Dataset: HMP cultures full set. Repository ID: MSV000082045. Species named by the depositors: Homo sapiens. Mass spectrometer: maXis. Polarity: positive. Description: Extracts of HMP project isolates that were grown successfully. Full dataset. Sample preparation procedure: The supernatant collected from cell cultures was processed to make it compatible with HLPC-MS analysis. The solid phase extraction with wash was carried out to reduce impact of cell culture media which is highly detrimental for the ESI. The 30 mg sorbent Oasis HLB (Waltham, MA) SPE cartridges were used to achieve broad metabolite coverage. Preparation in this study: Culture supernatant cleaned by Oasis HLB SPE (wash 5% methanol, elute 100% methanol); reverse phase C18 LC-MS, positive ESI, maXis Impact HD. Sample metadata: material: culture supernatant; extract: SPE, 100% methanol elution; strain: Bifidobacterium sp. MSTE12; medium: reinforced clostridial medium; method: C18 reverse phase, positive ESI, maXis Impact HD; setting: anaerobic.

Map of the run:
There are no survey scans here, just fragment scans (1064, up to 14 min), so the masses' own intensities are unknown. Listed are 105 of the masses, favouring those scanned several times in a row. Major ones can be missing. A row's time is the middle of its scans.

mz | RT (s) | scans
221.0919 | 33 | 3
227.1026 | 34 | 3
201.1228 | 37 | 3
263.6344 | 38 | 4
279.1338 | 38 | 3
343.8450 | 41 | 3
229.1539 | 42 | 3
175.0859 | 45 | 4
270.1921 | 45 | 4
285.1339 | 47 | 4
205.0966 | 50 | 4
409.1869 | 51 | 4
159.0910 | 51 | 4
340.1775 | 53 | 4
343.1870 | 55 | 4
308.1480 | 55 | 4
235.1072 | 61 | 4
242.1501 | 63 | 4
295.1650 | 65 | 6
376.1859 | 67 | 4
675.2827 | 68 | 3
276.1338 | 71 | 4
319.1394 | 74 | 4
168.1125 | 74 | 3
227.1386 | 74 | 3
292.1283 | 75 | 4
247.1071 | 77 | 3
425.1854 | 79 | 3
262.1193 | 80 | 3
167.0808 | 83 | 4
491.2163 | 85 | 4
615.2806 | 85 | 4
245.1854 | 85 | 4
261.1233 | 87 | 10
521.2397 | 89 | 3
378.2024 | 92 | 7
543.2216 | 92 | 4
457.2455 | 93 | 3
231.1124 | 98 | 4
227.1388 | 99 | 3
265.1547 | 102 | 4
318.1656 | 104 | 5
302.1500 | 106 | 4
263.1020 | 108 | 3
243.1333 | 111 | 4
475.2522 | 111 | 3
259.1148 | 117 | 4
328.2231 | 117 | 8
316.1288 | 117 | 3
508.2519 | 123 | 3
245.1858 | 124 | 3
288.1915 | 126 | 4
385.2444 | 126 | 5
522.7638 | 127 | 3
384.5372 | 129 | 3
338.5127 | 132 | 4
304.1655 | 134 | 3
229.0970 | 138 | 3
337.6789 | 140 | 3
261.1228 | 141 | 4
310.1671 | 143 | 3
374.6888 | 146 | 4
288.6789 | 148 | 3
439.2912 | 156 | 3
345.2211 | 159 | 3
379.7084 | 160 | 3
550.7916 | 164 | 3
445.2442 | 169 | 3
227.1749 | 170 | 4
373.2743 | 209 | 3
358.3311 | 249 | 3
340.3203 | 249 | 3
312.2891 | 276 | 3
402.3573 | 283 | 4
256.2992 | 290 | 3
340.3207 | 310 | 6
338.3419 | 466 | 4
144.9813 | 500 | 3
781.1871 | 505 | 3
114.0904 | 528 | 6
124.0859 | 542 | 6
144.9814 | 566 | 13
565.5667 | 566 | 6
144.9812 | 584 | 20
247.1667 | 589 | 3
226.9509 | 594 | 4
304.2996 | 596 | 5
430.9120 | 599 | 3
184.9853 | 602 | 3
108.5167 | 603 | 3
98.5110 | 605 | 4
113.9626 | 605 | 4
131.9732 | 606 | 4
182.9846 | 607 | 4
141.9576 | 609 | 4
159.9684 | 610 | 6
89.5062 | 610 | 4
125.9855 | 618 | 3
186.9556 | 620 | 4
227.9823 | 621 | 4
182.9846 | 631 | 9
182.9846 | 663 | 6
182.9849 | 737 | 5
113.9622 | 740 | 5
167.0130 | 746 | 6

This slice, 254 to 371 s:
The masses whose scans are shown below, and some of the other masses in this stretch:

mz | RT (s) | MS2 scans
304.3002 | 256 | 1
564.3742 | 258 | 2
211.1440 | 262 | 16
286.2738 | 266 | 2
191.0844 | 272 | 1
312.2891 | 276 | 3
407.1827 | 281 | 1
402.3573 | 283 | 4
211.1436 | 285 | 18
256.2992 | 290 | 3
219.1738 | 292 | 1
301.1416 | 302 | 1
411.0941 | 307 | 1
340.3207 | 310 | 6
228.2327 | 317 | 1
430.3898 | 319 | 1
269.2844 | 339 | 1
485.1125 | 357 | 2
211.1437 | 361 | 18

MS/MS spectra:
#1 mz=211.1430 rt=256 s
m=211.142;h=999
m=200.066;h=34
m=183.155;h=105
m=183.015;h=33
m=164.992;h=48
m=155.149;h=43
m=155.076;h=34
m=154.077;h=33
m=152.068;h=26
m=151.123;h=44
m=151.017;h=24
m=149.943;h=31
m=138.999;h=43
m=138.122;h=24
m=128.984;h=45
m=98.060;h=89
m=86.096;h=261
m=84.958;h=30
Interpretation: The ion is C11H19N2O2+. This scan alone may not settle the call.

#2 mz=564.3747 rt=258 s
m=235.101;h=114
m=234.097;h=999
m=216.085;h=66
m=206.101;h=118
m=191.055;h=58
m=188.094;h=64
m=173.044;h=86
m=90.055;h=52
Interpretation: By mass alone: 90.055 C3H8NO2+. No formula scored well. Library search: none.

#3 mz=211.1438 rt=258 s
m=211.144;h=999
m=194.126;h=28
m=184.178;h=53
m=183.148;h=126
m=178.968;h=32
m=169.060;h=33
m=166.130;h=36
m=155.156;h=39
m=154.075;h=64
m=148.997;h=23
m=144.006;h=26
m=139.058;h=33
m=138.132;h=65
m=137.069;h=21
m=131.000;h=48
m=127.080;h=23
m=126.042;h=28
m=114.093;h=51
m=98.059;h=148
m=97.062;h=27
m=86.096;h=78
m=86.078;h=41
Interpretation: Tentatively Cyclo(proline-leucine), CC(C)CC1NC(=O)C2CCCN2C1=O or a related isomer (C11H18N2O2, [M+H]+).

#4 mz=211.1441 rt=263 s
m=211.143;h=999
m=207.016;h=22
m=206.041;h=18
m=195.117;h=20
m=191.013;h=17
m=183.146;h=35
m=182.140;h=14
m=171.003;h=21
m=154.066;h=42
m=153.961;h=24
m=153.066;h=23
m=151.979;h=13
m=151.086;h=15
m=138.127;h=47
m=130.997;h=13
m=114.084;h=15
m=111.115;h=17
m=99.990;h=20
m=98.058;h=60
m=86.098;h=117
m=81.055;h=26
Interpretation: Likely formula C11H18N2O2 ([M+H]+, ion C11H19N2O2+).

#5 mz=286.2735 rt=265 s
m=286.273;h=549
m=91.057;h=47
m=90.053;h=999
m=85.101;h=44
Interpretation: The ion is C17H36NO2+. Estimated probability 0.99.
Peak assignments:
- 85.101 C6H13+
- 90.053 C3H8NO2+ (C14H28 lost)
- 286.273 C17H36NO2+ (precursor)

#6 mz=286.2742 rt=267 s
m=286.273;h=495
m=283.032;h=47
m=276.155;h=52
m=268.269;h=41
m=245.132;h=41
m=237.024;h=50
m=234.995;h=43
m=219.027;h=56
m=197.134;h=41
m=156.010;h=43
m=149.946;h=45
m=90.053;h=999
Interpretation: Tentative composition C17H36NO2+. This scan alone may not settle the call. Some main peaks are unassigned, so the spectrum may be mixed.

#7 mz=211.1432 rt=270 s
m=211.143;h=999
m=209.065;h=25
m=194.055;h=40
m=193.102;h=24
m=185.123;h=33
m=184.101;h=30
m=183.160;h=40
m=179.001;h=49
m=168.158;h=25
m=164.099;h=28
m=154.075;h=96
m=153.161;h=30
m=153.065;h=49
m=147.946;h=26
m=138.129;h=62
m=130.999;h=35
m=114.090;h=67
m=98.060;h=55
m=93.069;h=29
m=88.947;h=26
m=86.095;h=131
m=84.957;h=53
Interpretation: The ion is C11H19N2O2+.

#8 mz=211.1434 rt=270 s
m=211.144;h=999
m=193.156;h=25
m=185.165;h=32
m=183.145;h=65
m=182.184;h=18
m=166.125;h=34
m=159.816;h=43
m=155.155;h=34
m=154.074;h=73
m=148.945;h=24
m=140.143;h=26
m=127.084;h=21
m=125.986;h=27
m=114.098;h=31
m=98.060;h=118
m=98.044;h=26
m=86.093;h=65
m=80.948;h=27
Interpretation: Tentatively Cyclo(proline-leucine), CC(C)CC1NC(=O)C2CCCN2C1=O or a related isomer (C11H18N2O2, [M+H]+).

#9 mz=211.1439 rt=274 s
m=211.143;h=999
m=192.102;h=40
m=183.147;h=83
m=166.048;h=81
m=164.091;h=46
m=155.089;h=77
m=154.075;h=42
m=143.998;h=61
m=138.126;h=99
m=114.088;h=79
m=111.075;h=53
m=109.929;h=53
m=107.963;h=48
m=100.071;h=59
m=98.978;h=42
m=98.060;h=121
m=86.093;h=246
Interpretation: The ion is C11H19N2O2+.

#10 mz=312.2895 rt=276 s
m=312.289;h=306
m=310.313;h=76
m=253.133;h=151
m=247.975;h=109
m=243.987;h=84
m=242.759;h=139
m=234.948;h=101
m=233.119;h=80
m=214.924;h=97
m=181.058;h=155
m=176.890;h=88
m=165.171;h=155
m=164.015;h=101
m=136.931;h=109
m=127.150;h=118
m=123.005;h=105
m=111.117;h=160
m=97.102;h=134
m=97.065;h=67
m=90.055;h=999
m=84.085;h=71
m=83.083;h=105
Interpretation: Likely formula C19H37NO2 ([M+H]+, ion C19H38NO2+).

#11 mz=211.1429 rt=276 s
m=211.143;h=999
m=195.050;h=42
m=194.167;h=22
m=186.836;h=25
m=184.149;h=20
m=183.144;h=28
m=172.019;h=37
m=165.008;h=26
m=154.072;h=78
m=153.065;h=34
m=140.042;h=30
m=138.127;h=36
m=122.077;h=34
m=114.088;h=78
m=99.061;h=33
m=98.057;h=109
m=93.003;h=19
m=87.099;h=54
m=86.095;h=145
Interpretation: Tentatively Cyclo(proline-leucine), CC(C)CC1NC(=O)C2CCCN2C1=O or a related isomer (C11H18N2O2, [M+H]+).

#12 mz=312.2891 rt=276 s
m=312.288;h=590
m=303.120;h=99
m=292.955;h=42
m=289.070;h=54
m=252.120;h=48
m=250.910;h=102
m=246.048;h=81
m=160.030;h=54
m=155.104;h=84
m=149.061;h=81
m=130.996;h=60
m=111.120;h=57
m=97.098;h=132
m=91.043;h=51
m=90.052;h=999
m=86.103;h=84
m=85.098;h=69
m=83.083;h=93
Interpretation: Tentative composition C19H38NO2+. Some main peaks are unassigned, so the spectrum may be mixed.

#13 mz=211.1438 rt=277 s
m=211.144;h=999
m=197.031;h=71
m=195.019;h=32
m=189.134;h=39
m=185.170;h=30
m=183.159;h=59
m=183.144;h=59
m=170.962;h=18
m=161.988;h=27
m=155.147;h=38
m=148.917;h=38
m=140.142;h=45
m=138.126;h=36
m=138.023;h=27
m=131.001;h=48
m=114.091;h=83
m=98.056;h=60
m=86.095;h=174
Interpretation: Tentatively Cyclo(proline-leucine), CC(C)CC1NC(=O)C2CCCN2C1=O or a related isomer (C11H18N2O2, [M+H]+).

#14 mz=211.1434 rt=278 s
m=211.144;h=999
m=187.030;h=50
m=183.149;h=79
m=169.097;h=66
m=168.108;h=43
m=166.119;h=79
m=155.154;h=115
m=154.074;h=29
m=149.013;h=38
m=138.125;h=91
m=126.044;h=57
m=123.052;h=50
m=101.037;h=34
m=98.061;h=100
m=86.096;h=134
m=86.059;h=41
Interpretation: Tentatively Cyclo(proline-leucine), CC(C)CC1NC(=O)C2CCCN2C1=O or a related isomer (C11H18N2O2, [M+H]+).

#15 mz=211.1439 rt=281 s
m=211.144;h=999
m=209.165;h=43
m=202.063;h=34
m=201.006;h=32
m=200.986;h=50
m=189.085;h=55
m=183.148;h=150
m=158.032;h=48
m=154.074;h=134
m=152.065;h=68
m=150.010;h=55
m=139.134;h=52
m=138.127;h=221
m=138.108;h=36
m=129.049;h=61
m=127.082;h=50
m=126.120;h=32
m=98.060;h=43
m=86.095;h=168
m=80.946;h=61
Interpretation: Tentatively Cyclo(proline-leucine), CC(C)CC1NC(=O)C2CCCN2C1=O or a related isomer (C11H18N2O2, [M+H]+).

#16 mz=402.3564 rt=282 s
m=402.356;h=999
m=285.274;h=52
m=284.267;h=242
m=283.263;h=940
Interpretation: Tentatively 2-hexadecanoyloxyethyl-bis(2-hydroxyethyl)-methylazanium, CCCCCCCCCCCCCCCC(=O)OCC[N+](C)(CCO)CCO or a related isomer (C23H48NO4, [M]+). This scan alone may not settle the call. Estimated probability 0.64.
Peak assignments:
- 283.263 C18H35O2+ (C5H13NO2 lost)
- 402.356 C23H48NO4+ (precursor)

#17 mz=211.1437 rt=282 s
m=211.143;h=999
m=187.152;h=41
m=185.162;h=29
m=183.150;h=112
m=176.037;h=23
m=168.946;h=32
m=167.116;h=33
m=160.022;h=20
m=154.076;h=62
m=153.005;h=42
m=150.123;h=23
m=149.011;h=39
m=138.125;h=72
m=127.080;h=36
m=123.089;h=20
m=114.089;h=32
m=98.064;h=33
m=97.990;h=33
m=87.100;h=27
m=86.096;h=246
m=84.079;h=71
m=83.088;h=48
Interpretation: Tentatively Cyclo(proline-leucine), CC(C)CC1NC(=O)C2CCCN2C1=O or a related isomer (C11H18N2O2, [M+H]+).

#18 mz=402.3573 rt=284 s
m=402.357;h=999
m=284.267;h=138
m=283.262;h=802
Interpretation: The ion is C23H48NO4+. This scan alone may not settle the call. Estimated probability 0.96.
Peak assignments:
- 283.262 C18H35O2+ (C5H13NO2 lost)
- 402.357 C23H48NO4+ (precursor)
Chance of each structure:
- 44% 2-hexadecanoyloxyethyl-bis(2-hydroxyethyl)-methylazanium, CCCCCCCCCCCCCCCC(=O)OCC[N+](C)(CCO)CCO as [M]+
- 5% 2-[2-[2-(methylamino)ethoxy]ethoxy]ethyl hexadecanoate, CCCCCCCCCCCCCCCC(=O)OCCOCCOCCNC as [M+H]+
- 51% something else

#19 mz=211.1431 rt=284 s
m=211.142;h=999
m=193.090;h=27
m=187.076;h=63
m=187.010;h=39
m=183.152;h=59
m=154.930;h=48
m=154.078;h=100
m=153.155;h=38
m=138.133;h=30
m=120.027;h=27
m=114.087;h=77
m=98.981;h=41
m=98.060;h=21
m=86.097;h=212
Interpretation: Tentatively Cyclo(proline-leucine), CC(C)CC1NC(=O)C2CCCN2C1=O or a related isomer (C11H18N2O2, [M+H]+).

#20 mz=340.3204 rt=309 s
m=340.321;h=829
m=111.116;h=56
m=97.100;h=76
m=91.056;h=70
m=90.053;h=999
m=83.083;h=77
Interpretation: Likely formula C21H41NO2 ([M+H]+, ion C21H42NO2+). Estimated probability 0.99.
Peak assignments:
- 90.053 C3H8NO2+
- 97.100 C7H13+
- 111.116 C8H15+
- 340.321 C21H42NO2+ (precursor)
Chance of each structure for C21H41NO2 [M+H]+:
- 9% [(Z)-octadec-9-enyl] (2S)-2-aminopropanoate, CCCCCCCCC=CCCCCCCCCOC(=O)C(C)N
- 5% [(Z)-octadec-9-enyl] 2-(methylamino)acetate, CCCCCCCCC=CCCCCCCCCOC(=O)CNC
- 86% something else

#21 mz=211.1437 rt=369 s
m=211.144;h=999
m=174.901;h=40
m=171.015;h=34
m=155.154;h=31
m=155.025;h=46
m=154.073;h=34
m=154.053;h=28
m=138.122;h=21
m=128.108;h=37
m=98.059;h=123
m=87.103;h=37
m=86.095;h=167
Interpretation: Likely formula C11H18N2O2 ([M+H]+, ion C11H19N2O2+). Estimated probability 0.86.
Peak assignments:
- 86.095 C5H12N+ (C6H7NO2 lost)
- 98.059 C5H8NO+ (C6H11NO lost)
- 154.073 C7H10N2O2+•
- 155.154 C9H19N2+ (C2O2 lost)
- 211.144 C11H19N2O2+ (precursor)
Chance of each structure for C11H18N2O2 [M+H]+:
- 8% CCCCC1NC(=O)C2CCCN2C1=O
- 6% Cyclo(proline-leucine), CC(C)CC1NC(=O)C2CCCN2C1=O
- 86% something else

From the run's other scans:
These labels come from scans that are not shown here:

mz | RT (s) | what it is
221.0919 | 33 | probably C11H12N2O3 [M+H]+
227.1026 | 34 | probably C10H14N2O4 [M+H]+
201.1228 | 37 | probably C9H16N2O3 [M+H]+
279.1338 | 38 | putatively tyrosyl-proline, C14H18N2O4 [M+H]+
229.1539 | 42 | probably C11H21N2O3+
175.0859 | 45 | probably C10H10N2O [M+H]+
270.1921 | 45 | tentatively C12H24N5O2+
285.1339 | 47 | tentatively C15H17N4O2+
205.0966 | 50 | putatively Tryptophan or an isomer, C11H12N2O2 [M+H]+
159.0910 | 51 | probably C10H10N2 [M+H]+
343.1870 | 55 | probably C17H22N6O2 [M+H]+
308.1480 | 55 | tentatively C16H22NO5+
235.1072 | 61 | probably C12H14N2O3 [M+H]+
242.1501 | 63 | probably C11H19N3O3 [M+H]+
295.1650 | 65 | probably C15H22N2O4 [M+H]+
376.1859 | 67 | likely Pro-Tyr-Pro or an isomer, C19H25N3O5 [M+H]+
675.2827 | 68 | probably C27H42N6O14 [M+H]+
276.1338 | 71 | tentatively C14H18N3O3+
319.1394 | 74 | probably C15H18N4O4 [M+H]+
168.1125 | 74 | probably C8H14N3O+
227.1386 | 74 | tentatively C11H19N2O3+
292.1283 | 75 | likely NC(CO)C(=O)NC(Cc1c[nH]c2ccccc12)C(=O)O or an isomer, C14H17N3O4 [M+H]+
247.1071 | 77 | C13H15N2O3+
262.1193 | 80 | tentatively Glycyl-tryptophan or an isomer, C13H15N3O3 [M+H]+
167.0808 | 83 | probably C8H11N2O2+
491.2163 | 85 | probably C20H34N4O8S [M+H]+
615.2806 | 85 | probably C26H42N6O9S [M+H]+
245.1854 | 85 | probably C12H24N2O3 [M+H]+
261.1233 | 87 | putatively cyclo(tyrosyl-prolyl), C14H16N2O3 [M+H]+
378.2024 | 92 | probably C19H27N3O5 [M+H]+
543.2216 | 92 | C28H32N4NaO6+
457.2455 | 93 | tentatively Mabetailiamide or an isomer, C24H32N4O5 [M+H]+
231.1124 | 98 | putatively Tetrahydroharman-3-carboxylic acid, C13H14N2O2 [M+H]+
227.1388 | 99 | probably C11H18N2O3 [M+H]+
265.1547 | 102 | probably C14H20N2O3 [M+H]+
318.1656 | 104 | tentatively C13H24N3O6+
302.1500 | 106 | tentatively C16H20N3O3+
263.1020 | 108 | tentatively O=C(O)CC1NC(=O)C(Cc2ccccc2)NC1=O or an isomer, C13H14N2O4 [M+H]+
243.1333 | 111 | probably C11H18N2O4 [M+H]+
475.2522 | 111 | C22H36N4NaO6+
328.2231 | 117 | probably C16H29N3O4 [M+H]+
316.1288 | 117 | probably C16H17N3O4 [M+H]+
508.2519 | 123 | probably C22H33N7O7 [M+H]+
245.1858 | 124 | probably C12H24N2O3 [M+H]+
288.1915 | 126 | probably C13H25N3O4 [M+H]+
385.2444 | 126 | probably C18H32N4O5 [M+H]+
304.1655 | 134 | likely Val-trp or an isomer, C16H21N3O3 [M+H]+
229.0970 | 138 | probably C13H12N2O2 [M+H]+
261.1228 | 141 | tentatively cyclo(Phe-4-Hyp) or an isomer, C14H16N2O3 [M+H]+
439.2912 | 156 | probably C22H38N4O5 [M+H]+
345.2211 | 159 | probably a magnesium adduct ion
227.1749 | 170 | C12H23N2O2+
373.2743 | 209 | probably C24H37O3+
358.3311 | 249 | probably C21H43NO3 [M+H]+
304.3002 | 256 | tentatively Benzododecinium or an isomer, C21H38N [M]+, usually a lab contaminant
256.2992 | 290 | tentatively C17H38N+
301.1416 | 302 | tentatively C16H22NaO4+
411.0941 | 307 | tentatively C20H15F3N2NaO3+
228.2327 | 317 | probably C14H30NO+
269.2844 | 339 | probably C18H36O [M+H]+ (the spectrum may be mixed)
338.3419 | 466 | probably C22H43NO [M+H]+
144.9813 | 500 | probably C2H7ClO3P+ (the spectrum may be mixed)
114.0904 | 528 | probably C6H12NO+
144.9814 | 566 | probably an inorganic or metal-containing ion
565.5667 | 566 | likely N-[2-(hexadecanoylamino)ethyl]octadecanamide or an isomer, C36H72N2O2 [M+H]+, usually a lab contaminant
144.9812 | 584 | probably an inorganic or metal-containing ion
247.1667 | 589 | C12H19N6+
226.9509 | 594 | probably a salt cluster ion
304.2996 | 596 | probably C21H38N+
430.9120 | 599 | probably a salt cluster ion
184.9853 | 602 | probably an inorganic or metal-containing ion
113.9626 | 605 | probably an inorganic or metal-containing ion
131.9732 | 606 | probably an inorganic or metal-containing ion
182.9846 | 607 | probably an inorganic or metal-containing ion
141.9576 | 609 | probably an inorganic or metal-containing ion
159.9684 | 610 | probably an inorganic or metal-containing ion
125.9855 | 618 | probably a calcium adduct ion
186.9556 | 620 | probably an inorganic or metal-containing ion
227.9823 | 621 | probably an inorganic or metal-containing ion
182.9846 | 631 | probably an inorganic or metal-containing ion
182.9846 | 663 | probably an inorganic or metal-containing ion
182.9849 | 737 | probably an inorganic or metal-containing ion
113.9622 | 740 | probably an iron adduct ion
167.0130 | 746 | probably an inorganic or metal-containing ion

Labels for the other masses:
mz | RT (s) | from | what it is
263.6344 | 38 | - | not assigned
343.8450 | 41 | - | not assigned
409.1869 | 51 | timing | probably [2M+H]+ of the molecule that gives 205.0966 (putatively Tryptophan or an isomer)
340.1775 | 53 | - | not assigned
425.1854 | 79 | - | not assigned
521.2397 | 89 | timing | probably [2M+H]+ of the molecule that gives 261.1233 (putatively cyclo(tyrosyl-prolyl))
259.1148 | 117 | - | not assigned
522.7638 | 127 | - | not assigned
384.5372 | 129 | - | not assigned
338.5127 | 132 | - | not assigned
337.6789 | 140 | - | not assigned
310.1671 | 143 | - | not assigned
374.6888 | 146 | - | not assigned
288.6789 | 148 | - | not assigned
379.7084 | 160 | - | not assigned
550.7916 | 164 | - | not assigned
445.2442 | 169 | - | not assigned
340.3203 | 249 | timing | probably [M+H-H2O]+ of the molecule that gives 358.3311 (C21H43NO3)
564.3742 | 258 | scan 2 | not assigned
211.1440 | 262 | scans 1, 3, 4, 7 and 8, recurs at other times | tentatively Cyclo(proline-leucine) or an isomer, C11H18N2O2 [M+H]+ (perhaps background, or a peak's tail)
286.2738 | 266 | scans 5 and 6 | C17H36NO2+
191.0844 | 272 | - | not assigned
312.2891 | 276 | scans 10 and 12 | probably C19H37NO2 [M+H]+
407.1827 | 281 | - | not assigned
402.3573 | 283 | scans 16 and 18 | tentatively 2-hexadecanoyloxyethyl-bis(2-hydroxyethyl)-methylazanium or an isomer, C23H48NO4 [M]+, usually a lab contaminant
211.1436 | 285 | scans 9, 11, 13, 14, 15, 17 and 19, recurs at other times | tentatively Cyclo(proline-leucine) or an isomer, C11H18N2O2 [M+H]+ (perhaps background, or a peak's tail)
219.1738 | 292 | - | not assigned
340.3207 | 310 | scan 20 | probably C21H41NO2 [M+H]+
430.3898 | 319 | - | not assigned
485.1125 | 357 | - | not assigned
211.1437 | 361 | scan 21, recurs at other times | probably C11H18N2O2 [M+H]+ (perhaps background, or a peak's tail)
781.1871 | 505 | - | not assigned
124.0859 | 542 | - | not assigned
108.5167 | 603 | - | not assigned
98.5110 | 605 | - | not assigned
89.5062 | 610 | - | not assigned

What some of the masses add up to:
- At 50 s, 2 masses probably come from one molecule, putatively Tryptophan or an isomer (C11H12N2O2): 205.0966 [M+H]+ and 409.1869 [2M+H]+.
- At 87 s, 2 masses probably come from one molecule, putatively cyclo(tyrosyl-prolyl) (C14H16N2O3): 261.1233 [M+H]+ and 521.2397 [2M+H]+.
- At 249 s, 2 masses probably come from one molecule, C21H43NO3: 358.3311 [M+H]+ and 340.3203 [M+H-H2O]+.